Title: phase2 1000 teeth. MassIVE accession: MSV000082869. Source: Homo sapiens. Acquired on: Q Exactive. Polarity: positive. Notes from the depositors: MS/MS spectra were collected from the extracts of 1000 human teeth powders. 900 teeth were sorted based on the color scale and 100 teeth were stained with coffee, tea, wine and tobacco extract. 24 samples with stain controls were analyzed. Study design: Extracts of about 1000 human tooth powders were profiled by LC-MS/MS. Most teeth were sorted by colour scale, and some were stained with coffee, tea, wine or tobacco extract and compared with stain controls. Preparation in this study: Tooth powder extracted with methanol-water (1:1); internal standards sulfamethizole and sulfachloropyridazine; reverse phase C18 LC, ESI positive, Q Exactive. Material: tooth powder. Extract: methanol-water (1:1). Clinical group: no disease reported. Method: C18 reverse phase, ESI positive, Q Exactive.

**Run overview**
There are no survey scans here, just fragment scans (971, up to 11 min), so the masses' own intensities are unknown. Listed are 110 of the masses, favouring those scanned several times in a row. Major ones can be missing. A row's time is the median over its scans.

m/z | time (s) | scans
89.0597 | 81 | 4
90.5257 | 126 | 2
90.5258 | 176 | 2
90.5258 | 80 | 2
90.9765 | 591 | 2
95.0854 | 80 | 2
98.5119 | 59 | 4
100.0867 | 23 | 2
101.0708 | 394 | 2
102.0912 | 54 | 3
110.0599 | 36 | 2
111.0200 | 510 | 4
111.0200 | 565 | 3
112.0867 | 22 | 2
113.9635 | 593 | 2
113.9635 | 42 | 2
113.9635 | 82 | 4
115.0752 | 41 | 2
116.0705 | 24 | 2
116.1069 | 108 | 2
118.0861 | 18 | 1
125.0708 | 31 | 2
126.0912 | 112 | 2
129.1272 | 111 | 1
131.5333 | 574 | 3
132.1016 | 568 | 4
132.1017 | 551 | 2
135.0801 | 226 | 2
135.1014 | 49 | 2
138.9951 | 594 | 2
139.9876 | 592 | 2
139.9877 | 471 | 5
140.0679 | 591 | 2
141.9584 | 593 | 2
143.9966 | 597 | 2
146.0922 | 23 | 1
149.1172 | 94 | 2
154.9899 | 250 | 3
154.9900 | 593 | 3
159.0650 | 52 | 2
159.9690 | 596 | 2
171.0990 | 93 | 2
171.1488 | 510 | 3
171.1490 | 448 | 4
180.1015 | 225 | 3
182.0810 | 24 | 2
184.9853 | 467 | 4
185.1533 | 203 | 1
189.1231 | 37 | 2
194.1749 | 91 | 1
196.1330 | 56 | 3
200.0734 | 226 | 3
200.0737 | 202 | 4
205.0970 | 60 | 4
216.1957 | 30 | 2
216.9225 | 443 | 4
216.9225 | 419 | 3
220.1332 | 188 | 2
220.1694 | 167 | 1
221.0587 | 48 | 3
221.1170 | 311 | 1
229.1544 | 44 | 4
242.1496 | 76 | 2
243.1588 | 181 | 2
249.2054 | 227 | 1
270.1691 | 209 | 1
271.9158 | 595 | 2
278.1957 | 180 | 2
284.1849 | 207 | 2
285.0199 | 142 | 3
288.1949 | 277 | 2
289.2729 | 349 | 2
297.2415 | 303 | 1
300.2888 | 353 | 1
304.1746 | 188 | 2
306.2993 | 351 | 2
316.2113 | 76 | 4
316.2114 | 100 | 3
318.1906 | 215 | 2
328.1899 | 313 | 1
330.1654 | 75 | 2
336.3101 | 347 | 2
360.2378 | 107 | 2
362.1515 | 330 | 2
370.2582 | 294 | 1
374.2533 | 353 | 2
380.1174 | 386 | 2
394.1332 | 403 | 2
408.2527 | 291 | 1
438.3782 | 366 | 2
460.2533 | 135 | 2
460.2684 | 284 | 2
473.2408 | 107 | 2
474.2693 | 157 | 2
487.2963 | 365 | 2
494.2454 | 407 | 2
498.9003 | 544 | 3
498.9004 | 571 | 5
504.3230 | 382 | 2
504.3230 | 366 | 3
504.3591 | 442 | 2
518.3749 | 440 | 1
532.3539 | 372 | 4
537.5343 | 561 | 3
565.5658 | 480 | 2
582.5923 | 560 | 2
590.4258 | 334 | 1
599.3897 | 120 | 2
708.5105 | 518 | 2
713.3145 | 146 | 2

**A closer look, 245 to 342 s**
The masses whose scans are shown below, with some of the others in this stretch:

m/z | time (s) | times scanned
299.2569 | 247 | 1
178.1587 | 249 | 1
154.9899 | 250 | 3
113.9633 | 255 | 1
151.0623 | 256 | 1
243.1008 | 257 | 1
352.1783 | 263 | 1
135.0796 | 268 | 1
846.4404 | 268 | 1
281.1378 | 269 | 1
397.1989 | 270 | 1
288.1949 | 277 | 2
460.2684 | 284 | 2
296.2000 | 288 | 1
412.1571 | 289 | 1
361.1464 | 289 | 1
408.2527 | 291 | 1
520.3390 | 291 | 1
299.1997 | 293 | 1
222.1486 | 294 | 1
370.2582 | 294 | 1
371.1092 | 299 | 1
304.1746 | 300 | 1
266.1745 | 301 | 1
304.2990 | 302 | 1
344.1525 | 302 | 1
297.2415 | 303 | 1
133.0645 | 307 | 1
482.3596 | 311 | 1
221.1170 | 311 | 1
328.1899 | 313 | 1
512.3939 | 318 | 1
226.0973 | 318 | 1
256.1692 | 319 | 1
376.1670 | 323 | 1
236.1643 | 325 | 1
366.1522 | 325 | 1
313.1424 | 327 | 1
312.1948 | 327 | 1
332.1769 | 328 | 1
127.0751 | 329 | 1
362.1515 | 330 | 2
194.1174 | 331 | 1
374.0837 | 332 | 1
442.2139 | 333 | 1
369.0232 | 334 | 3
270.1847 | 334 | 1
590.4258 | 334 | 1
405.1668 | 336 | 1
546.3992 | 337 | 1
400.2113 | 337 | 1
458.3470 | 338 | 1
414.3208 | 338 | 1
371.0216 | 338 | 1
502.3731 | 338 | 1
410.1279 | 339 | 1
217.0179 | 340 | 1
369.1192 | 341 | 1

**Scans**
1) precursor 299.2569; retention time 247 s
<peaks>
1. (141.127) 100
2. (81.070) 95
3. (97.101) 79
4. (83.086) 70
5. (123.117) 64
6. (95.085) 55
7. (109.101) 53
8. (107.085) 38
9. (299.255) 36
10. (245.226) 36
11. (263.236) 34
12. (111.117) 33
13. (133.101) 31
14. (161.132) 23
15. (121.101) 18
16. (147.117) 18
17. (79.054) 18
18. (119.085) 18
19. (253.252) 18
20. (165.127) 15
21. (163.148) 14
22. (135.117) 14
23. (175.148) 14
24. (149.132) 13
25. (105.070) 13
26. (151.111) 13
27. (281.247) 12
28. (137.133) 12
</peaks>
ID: Ion formula C18H35O3+; adduct and structure open. Confidence 1.00.
Peak formulas, by exact mass: 299.255: C18H35O3+ precursor; 281.247: C18H33O2+ (H2O lost); 263.236: C18H31O+ (2 H2O lost); 253.252: C17H33O+ (CH2O2 lost); 245.226: C18H29+ (3 H2O lost); 163.148: C12H19+; 161.132: C12H17+; 151.111: C10H15O+; 149.132: C11H17+; 147.117: C11H15+; 141.127: C9H17O+; 137.133: C10H17+; 135.117: C10H15+; 133.101: C10H13+; 123.117: C9H15+; 121.101: C9H13+; 119.085: C9H11+; 111.117: C8H15+; 109.101: C8H13+; 107.085: C8H11+; 105.070: C8H9+; 97.101: C7H13+; 95.085: C7H11+; 83.086: C6H11+; 81.070: C6H9+; 79.054: C6H7+

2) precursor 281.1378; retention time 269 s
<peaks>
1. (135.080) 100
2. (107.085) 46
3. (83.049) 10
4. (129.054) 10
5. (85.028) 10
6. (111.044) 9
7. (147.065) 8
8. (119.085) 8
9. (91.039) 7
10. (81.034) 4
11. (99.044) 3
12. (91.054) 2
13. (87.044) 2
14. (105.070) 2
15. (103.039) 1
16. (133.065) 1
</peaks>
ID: Ion formula C15H21O5+; adduct and structure open. Confidence 0.99.
Chance of each structure for C15H22O6 [M+H-H2O]+: Cc1ccc(C2OC(CO)C(O)C(C(O)CO)O2)cc1C 9%; Cc1ccc(C2OCC(O)C(C(O)C(O)CO)O2)c(C)c1 5%; other 86%
Peak formulas, by exact mass: 147.065: C6H11O4+; 135.080: C9H11O+; 129.054: C6H9O3+; 119.085: C9H11+; 111.044: C6H7O2+; 107.085: C8H11+; 91.039: C3H7O3+; 85.028: C4H5O2+; 83.049: C5H7O+; 81.034: C5H5O+

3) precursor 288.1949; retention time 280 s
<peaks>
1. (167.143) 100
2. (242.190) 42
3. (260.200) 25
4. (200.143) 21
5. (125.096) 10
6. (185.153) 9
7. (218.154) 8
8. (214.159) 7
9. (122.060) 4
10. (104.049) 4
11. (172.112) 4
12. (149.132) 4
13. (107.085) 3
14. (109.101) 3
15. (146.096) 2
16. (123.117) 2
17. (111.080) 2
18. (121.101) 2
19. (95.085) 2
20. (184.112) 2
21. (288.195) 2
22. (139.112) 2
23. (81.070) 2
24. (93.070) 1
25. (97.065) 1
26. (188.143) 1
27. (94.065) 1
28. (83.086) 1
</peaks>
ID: Ion formula C18H26NO2+; adduct and structure open. Confidence 0.99.
Peak formulas, by exact mass: 288.195: C18H26NO2+ precursor; 260.200: C17H26NO+ (CO lost); 242.190: C17H24N+ (CH2O2 lost); 218.154: C14H20NO+ (C4H6O lost); 214.159: C15H20N+ (C3H6O2 lost); 200.143: C14H18N+ (C4H8O2 lost); 185.153: C11H21O2+; 172.112: C12H14N+; 167.143: C11H19O+; 149.132: C11H17+; 125.096: C8H13O+; 122.060: C7H8NO+; 104.049: C7H6N+

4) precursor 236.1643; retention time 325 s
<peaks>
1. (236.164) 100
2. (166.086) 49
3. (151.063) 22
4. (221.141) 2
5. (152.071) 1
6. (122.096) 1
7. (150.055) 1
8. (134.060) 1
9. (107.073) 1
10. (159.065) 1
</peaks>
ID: Tentatively Padimate A, CCCCCOC(=O)c1ccc(N(C)C)cc1 (C14H21NO2, [M+H]+). Confidence 0.63. Likely class: Benzene and substituted derivatives.
Chance of each structure for C14H21NO2 [M+H]+: Padimate A, CCCCCOC(=O)c1ccc(N(C)C)cc1 78%; 3-methylbutyl 3-(dimethylamino)benzoate, CC(C)CCOC(=O)c1cccc(N(C)C)c1 4%; other 18%
Peak formulas, by exact mass: 236.164: C14H22NO2+ precursor; 166.086: C9H12NO2+ (C5H10 lost); 151.063: C8H9NO2+•

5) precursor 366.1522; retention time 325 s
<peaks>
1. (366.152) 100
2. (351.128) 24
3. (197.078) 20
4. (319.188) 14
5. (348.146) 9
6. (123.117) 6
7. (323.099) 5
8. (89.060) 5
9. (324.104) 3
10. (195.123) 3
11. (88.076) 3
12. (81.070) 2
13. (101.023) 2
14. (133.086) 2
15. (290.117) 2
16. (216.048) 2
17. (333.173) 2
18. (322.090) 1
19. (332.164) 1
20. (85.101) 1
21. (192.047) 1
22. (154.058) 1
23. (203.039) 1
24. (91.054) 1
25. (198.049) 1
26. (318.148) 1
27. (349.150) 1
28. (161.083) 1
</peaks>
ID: Mass differences fit C3H6 to 324.104. Fragments with one fitting formula: 133.086 C6H13O3+, 123.117 C9H15+, 101.023 C4H5O3+, 89.060 C4H9O2+, 88.076 C4H10NO+, 81.070 C6H9+. Commonly read as 89.060 (polyethylene glycol unit), though other structures fit. No formula scored well. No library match.

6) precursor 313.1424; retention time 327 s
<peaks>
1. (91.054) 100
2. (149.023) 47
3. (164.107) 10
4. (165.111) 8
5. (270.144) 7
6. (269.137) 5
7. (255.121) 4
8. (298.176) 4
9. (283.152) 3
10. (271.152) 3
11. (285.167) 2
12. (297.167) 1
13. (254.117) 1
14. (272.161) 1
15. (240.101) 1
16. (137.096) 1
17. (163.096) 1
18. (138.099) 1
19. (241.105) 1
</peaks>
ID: Tentative composition C19H21O4+. This scan alone may not settle the call. Confidence 0.81.
Peak formulas, by exact mass: 149.023: C8H5O3+; 91.054: C7H7+

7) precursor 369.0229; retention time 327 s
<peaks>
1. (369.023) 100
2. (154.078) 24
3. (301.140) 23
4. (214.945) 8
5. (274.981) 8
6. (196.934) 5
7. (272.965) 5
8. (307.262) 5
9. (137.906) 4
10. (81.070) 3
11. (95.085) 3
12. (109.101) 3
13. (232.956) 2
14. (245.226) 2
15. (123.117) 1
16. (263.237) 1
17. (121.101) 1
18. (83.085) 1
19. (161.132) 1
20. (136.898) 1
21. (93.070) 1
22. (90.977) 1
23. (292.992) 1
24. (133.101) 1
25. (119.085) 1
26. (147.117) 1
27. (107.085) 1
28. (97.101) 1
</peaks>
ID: Likely inorganic or metal-containing ion. Confidence 0.80.

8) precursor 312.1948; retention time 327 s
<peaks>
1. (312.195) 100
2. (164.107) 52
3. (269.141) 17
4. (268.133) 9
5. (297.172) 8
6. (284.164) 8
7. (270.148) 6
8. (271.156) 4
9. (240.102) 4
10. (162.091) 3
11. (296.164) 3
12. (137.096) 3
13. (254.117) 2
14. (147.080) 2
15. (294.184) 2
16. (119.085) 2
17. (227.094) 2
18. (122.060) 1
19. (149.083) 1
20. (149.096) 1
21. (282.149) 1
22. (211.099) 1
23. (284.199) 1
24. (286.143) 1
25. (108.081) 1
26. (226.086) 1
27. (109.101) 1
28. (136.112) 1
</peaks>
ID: Tentatively CC1=CC(=O)C(C(C)C)=CC1=Nc1cc(C(C)C)c(O)cc1C or a related isomer (C20H25NO2, [M+H]+). Confidence 0.51.
Chance of each structure for C20H25NO2 [M+H]+: CC1=CC(=O)C(C(C)C)=CC1=Nc1cc(C(C)C)c(O)cc1C 41%; other 59%
Peak formulas, by exact mass: 312.195: C20H26NO2+ precursor; 297.172: C19H23NO2+•; 296.164: C19H22NO2+ (CH4 lost); 284.164: C18H22NO2+ (C2H4 lost); 270.148: C17H20NO2+ (C3H6 lost); 269.141: C17H19NO2+•; 268.133: C17H18NO2+ (C3H8 lost); 254.117: C16H16NO2+ (C4H10 lost); 240.102: C15H14NO2+ (C5H12 lost); 164.107: C10H14NO+; 162.091: C10H12NO+; 137.096: C9H13O+

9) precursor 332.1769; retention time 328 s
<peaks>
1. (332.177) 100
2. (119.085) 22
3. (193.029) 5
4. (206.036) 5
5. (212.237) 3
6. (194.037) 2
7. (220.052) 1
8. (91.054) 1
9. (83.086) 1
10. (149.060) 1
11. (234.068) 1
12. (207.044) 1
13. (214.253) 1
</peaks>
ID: Candidate ion formulas, none certain: C20H27ClNO+ 0.59. Top candidate: [M+H]+ of C20H26ClNO. Assuming C20H27ClNO+: fragment formulas: 220.052 C12H11ClNO+, 206.036 C11H9ClNO+, 194.037 C10H9ClNO+, 119.085 C9H11+, 91.054 C7H7+. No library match.

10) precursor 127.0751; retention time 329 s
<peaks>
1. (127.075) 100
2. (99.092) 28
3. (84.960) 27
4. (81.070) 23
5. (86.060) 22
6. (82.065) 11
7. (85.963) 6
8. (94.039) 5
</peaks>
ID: Ion C7H11O2+, likely [M+H]+ of C7H10O2; structure open.

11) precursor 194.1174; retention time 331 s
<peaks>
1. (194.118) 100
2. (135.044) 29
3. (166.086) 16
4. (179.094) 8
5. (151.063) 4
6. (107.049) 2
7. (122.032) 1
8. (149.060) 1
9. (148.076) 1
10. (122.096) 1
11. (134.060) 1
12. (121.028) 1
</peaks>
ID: Ion formula C11H16NO2+; adduct and structure open. Confidence 1.00.
Chance of each structure: Ethyl 4-(dimethylamino)benzoate, CCOC(=O)c1ccc(N(C)C)cc1 as [M+H]+ 24%; 2-ethoxy-4-[1-hydroxy-2-(methylamino)ethyl]phenol, CCOc1cc(C(O)CNC)ccc1O as [M+H-H2O]+ 7%; other 69%
Peak formulas, by exact mass: 194.118: C11H16NO2+ precursor; 179.094: C10H13NO2+•; 166.086: C9H12NO2+ (C2H4 lost); 151.063: C8H9NO2+•; 135.044: C8H7O2+ (C3H9N lost); 107.049: C7H7O+ (C4H9NO lost)

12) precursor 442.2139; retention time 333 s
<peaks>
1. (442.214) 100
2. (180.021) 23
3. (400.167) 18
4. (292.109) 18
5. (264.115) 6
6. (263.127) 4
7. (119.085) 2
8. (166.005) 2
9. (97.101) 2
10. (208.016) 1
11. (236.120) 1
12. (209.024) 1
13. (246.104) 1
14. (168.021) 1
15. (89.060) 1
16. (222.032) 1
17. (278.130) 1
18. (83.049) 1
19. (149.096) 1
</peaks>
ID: Mass differences fit C3H6 to 400.167. Fragments with one fitting formula: 119.085 C9H11+, 97.101 C7H13+. Candidate ion formulas, none certain: C25H33NO4P+ 0.36. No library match.

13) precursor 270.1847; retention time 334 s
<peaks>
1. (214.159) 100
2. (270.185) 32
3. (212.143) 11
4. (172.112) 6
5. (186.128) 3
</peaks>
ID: Ion C18H24NO+, likely [M+H]+ of C18H23NO; structure open. Confidence 0.88. Likely class: Indoles and derivatives.
Peak formulas, by exact mass: 270.185: C18H24NO+ precursor; 214.159: C15H20N+ (C3H4O lost); 212.143: C15H18N+ (C3H6O lost); 172.112: C12H14N+ (C6H10O lost)

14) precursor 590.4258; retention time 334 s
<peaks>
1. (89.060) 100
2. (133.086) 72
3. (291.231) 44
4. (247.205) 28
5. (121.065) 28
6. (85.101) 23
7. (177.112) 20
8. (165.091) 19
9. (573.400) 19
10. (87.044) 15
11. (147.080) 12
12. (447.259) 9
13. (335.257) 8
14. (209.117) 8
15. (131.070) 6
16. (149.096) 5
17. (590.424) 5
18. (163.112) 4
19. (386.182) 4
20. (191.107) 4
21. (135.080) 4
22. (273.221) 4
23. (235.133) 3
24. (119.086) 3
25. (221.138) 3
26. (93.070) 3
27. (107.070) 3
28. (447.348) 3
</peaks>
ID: Tentatively CCCCCCCCCc1ccc(OCCOCCOCCOCCOCCOCCOCCOCCO)cc1 or a related isomer (C31H56O9, [M+NH4]+). Confidence 0.52. Likely class: Phenol ethers.
Chance of each structure for C31H56O9 [M+NH4]+: CCCCCCCCCc1ccc(OCCOCCOCCOCCOCCOCCOCCOCCO)cc1 30%; CCCCCCC(C)(C)c1ccc(OCCOCCOCCOCCOCCOCCOCCOCCO)cc1 20%; other 50%
Peak formulas, by exact mass: 590.424: C31H60NO9+ precursor; 573.400: C31H57O9+ (NH3 lost); 447.259: C22H39O9+; 291.231: C19H31O2+; 247.205: C17H27O+; 209.117: C12H17O3+; 191.107: C12H15O2+; 165.091: C10H13O2+; 163.112: C11H15O+; 149.096: C10H13O+; 147.080: C10H11O+; 135.080: C9H11O+; 131.070: C6H11O3+; 121.065: C8H9O+; 87.044: C4H7O2+; 85.101: C6H13+

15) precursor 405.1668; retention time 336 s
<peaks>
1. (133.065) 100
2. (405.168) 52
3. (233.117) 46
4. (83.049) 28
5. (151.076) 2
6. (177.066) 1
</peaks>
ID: Tentative composition C23H26NaO5+. This scan alone may not settle the call. Confidence 0.69.
Chance of each structure for C23H26O5 [M+Na]+: COc1ccc(C2CC(=O)c3c(OC)cc(OC)c(CC=C(C)C)c3O2)cc1 13%; other 87%
Peak formulas, by exact mass: 405.168: C23H26NaO5+ precursor; 233.117: C14H17O3+; 133.065: C9H9O+; 83.049: C5H7O+

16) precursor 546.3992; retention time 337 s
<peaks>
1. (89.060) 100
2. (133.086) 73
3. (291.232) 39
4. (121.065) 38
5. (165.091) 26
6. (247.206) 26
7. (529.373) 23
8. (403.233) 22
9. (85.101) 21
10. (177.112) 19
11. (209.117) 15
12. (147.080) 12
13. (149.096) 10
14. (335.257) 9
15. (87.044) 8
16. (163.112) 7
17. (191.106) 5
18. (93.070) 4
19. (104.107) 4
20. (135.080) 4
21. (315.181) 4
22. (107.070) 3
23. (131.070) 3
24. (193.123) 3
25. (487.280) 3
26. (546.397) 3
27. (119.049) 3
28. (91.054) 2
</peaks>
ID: Tentatively CCCCCCCCCc1ccc(OCCOCCOCCOCCOCCOCCOCCO)cc1 or a related isomer (C29H52O8, [M+NH4]+). Confidence 0.52. Likely class: Benzene and substituted derivatives.
Chance of each structure for C29H52O8 [M+NH4]+: CCCCCCCCCc1ccc(OCCOCCOCCOCCOCCOCCOCCO)cc1 22%; CCCCCCC(C)(C)c1ccc(OCCOCCOCCOCCOCCOCCOCCO)cc1 18%; other 60%
Peak formulas, by exact mass: 546.397: C29H56NO8+ precursor; 529.373: C29H53O8+ (NH3 lost); 403.233: C20H35O8+; 291.232: C19H31O2+; 247.206: C17H27O+; 209.117: C12H17O3+; 191.106: C12H15O2+; 165.091: C10H13O2+; 163.112: C11H15O+; 149.096: C10H13O+; 147.080: C10H11O+; 121.065: C8H9O+; 93.070: C7H9+; 87.044: C4H7O2+; 85.101: C6H13+

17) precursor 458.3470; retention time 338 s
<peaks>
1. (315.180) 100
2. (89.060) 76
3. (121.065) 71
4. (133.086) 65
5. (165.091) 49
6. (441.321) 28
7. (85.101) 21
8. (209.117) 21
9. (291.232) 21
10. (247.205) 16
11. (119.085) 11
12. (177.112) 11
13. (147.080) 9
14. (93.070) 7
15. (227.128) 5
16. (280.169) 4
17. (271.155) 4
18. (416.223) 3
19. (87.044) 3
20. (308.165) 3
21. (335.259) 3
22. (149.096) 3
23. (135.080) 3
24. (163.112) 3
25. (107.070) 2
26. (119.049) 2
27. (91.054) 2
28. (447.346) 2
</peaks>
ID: Ion C25H48NO6+, likely [M+NH4]+ of C25H44O6; structure open. Confidence 1.00. Likely class: Benzene and substituted derivatives.
Chance of each structure for C25H44O6 [M+NH4]+: CCCCCCC(C)(C)c1ccc(OCCOCCOCCOCCOCCO)cc1 28%; CCCCCCCCCc1ccc(OCCOCCOCCOCCOCCO)cc1 14%; other 58%
Peak formulas, by exact mass: 441.321: C25H45O6+ (NH3 lost); 315.180: C16H27O6+; 271.155: C14H23O5+; 247.205: C17H27O+; 227.128: C12H19O4+; 209.117: C12H17O3+; 165.091: C10H13O2+; 147.080: C10H11O+; 121.065: C8H9O+; 119.085: C9H11+; 93.070: C7H9+; 85.101: C6H13+

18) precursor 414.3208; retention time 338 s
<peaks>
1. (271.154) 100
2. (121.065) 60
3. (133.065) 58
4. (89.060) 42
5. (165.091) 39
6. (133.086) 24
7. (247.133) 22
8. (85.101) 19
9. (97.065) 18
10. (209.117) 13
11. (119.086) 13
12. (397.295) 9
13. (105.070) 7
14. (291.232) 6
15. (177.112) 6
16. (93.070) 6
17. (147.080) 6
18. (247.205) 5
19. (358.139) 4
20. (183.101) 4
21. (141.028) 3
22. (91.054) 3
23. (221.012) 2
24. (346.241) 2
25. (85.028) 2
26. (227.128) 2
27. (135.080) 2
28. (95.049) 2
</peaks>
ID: Ion C23H44NO5+, likely [M+NH4]+ of C23H40O5; structure open. Confidence 0.97.
Peak formulas, by exact mass: 397.295: C23H41O5+ (NH3 lost); 271.154: C14H23O5+; 209.117: C12H17O3+; 165.091: C10H13O2+; 147.080: C10H11O+; 133.065: C9H9O+; 121.065: C8H9O+; 119.086: C9H11+; 105.070: C8H9+; 97.065: C6H9O+; 93.070: C7H9+; 85.101: C6H13+

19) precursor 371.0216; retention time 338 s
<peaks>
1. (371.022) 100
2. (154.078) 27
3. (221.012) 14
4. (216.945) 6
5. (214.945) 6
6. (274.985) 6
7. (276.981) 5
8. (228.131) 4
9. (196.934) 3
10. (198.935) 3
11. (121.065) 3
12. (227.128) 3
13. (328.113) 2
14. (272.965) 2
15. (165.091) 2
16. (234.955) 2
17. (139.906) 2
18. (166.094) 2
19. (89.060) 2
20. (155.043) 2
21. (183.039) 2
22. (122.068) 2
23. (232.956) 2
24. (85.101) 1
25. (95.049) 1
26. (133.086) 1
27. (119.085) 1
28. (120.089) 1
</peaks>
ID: Likely inorganic or metal-containing ion. This scan alone may not settle the call. Confidence 0.61.

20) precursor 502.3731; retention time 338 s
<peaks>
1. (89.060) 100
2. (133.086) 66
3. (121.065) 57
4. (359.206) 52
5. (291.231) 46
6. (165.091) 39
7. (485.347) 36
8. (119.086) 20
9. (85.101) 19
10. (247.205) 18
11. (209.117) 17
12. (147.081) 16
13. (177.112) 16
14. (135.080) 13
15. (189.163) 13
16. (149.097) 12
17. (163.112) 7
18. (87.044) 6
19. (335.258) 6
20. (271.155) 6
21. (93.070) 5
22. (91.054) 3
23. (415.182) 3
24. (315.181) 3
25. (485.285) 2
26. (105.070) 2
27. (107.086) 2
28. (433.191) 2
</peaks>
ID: Ion C27H52NO7+, likely [M+NH4]+ of C27H48O7; structure open. Confidence 1.00. Likely class: Benzene and substituted derivatives.
Chance of each structure for C27H48O7 [M+NH4]+: CCCCCCC(C)(C)c1ccc(OCCOCCOCCOCCOCCOCCO)cc1 21%; CCCCCCCCCc1ccc(OCCOCCOCCOCCOCCOCCO)cc1 14%; other 65%
Peak formulas, by exact mass: 485.347: C27H49O7+ (NH3 lost); 359.206: C18H31O7+; 247.205: C17H27O+; 209.117: C12H17O3+; 189.163: C14H21+; 165.091: C10H13O2+; 163.112: C11H15O+; 149.097: C10H13O+; 147.081: C10H11O+; 135.080: C9H11O+; 121.065: C8H9O+; 119.086: C9H11+; 93.070: C7H9+; 87.044: C4H7O2+; 85.101: C6H13+

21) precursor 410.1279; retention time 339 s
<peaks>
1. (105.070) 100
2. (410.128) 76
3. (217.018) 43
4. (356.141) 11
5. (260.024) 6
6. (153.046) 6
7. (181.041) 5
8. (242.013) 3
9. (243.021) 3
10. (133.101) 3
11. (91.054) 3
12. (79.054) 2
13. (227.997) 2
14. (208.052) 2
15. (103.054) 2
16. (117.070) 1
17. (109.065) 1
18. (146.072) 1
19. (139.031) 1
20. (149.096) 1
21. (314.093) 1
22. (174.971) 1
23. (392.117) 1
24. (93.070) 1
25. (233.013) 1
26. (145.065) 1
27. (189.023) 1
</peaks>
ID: Ion C21H26Cl2NO3+, likely [M+H]+ of C21H25Cl2NO3; structure open. Confidence 0.87.
Peak formulas, by exact mass: 410.128: C21H26Cl2NO3+ precursor; 356.141: C21H23ClNO2+; 260.024: C11H12Cl2NO2+; 217.018: C10H11Cl2O+; 181.041: C10H10ClO+; 153.046: C9H10Cl+; 105.070: C8H9+

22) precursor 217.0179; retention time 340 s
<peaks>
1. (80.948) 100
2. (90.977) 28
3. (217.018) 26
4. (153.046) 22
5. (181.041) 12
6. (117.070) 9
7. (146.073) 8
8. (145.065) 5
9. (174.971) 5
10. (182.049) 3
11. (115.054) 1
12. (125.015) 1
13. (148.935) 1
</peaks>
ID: Tentative composition C10H11Cl2O+. Much of the strong signal is not assigned to this ion.

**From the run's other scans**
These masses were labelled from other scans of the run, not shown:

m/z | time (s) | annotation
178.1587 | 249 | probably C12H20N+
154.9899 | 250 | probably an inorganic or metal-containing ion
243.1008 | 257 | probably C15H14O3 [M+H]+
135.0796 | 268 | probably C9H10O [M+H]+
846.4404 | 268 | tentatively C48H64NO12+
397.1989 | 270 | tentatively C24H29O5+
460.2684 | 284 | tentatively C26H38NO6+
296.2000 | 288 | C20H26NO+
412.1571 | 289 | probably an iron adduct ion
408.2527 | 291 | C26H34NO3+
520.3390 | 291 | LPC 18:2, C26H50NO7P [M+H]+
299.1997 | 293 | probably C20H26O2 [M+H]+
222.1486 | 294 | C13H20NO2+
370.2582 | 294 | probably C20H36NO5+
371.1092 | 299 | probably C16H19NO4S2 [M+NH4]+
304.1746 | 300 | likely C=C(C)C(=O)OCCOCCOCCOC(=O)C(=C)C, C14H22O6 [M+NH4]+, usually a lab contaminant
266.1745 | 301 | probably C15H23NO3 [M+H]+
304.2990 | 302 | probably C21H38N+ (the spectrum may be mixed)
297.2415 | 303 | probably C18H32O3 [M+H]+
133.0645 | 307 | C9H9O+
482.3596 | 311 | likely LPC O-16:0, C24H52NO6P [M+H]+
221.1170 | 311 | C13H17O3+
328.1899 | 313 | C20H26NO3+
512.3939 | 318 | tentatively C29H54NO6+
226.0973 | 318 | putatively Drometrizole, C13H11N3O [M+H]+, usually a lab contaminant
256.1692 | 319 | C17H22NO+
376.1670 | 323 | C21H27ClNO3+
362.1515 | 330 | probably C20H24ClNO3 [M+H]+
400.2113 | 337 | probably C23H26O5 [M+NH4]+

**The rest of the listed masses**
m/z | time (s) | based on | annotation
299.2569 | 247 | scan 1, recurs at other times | C18H35O3+ (perhaps background, or a peak's tail)
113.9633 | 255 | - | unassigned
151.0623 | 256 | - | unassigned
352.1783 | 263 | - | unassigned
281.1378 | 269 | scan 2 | C15H21O5+
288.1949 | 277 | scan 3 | C18H26NO2+
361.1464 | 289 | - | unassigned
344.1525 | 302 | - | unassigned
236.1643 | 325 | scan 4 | tentatively Padimate A, C14H21NO2 [M+H]+
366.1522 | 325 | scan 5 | unassigned
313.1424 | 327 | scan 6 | tentatively C19H21O4+
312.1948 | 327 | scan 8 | tentatively CC1=CC(=O)C(C(C)C)=CC1=Nc1cc(C(C)C)c(O)cc1C or an isomer, C20H25NO2 [M+H]+
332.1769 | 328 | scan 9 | unassigned
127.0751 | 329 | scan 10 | probably C7H10O2 [M+H]+
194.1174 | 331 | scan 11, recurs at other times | C11H16NO2+ (perhaps background, or a peak's tail)
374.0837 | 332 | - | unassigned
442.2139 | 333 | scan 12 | unassigned
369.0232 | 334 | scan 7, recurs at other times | probably an inorganic or metal-containing ion (perhaps background, or a peak's tail)
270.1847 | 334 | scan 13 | probably C18H23NO [M+H]+
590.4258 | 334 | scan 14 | tentatively CCCCCCCCCc1ccc(OCCOCCOCCOCCOCCOCCOCCOCCO)cc1 or an isomer, C31H56O9 [M+NH4]+, usually a lab contaminant
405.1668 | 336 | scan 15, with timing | probably [M+Na]+ of the molecule that gives 400.2113 (C23H26O5)
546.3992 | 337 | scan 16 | tentatively CCCCCCCCCc1ccc(OCCOCCOCCOCCOCCOCCOCCO)cc1 or an isomer, C29H52O8 [M+NH4]+, usually a lab contaminant
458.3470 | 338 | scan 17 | probably C25H44O6 [M+NH4]+, in a PEG-type series, so probably a contaminant
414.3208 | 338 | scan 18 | probably C23H40O5 [M+NH4]+, in a PEG-type series, so probably a contaminant
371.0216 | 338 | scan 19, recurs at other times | probably an inorganic or metal-containing ion (perhaps background, or a peak's tail)
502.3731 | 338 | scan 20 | probably C27H48O7 [M+NH4]+, in a PEG-type series, so probably a contaminant
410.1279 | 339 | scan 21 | probably C21H25Cl2NO3 [M+H]+
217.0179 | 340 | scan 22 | tentatively C10H11Cl2O+ (the spectrum may be mixed)
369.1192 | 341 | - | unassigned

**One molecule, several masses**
- At 337 s, 2 masses probably come from one molecule, C23H26O5: 400.2113 [M+NH4]+ and 405.1668 [M+Na]+.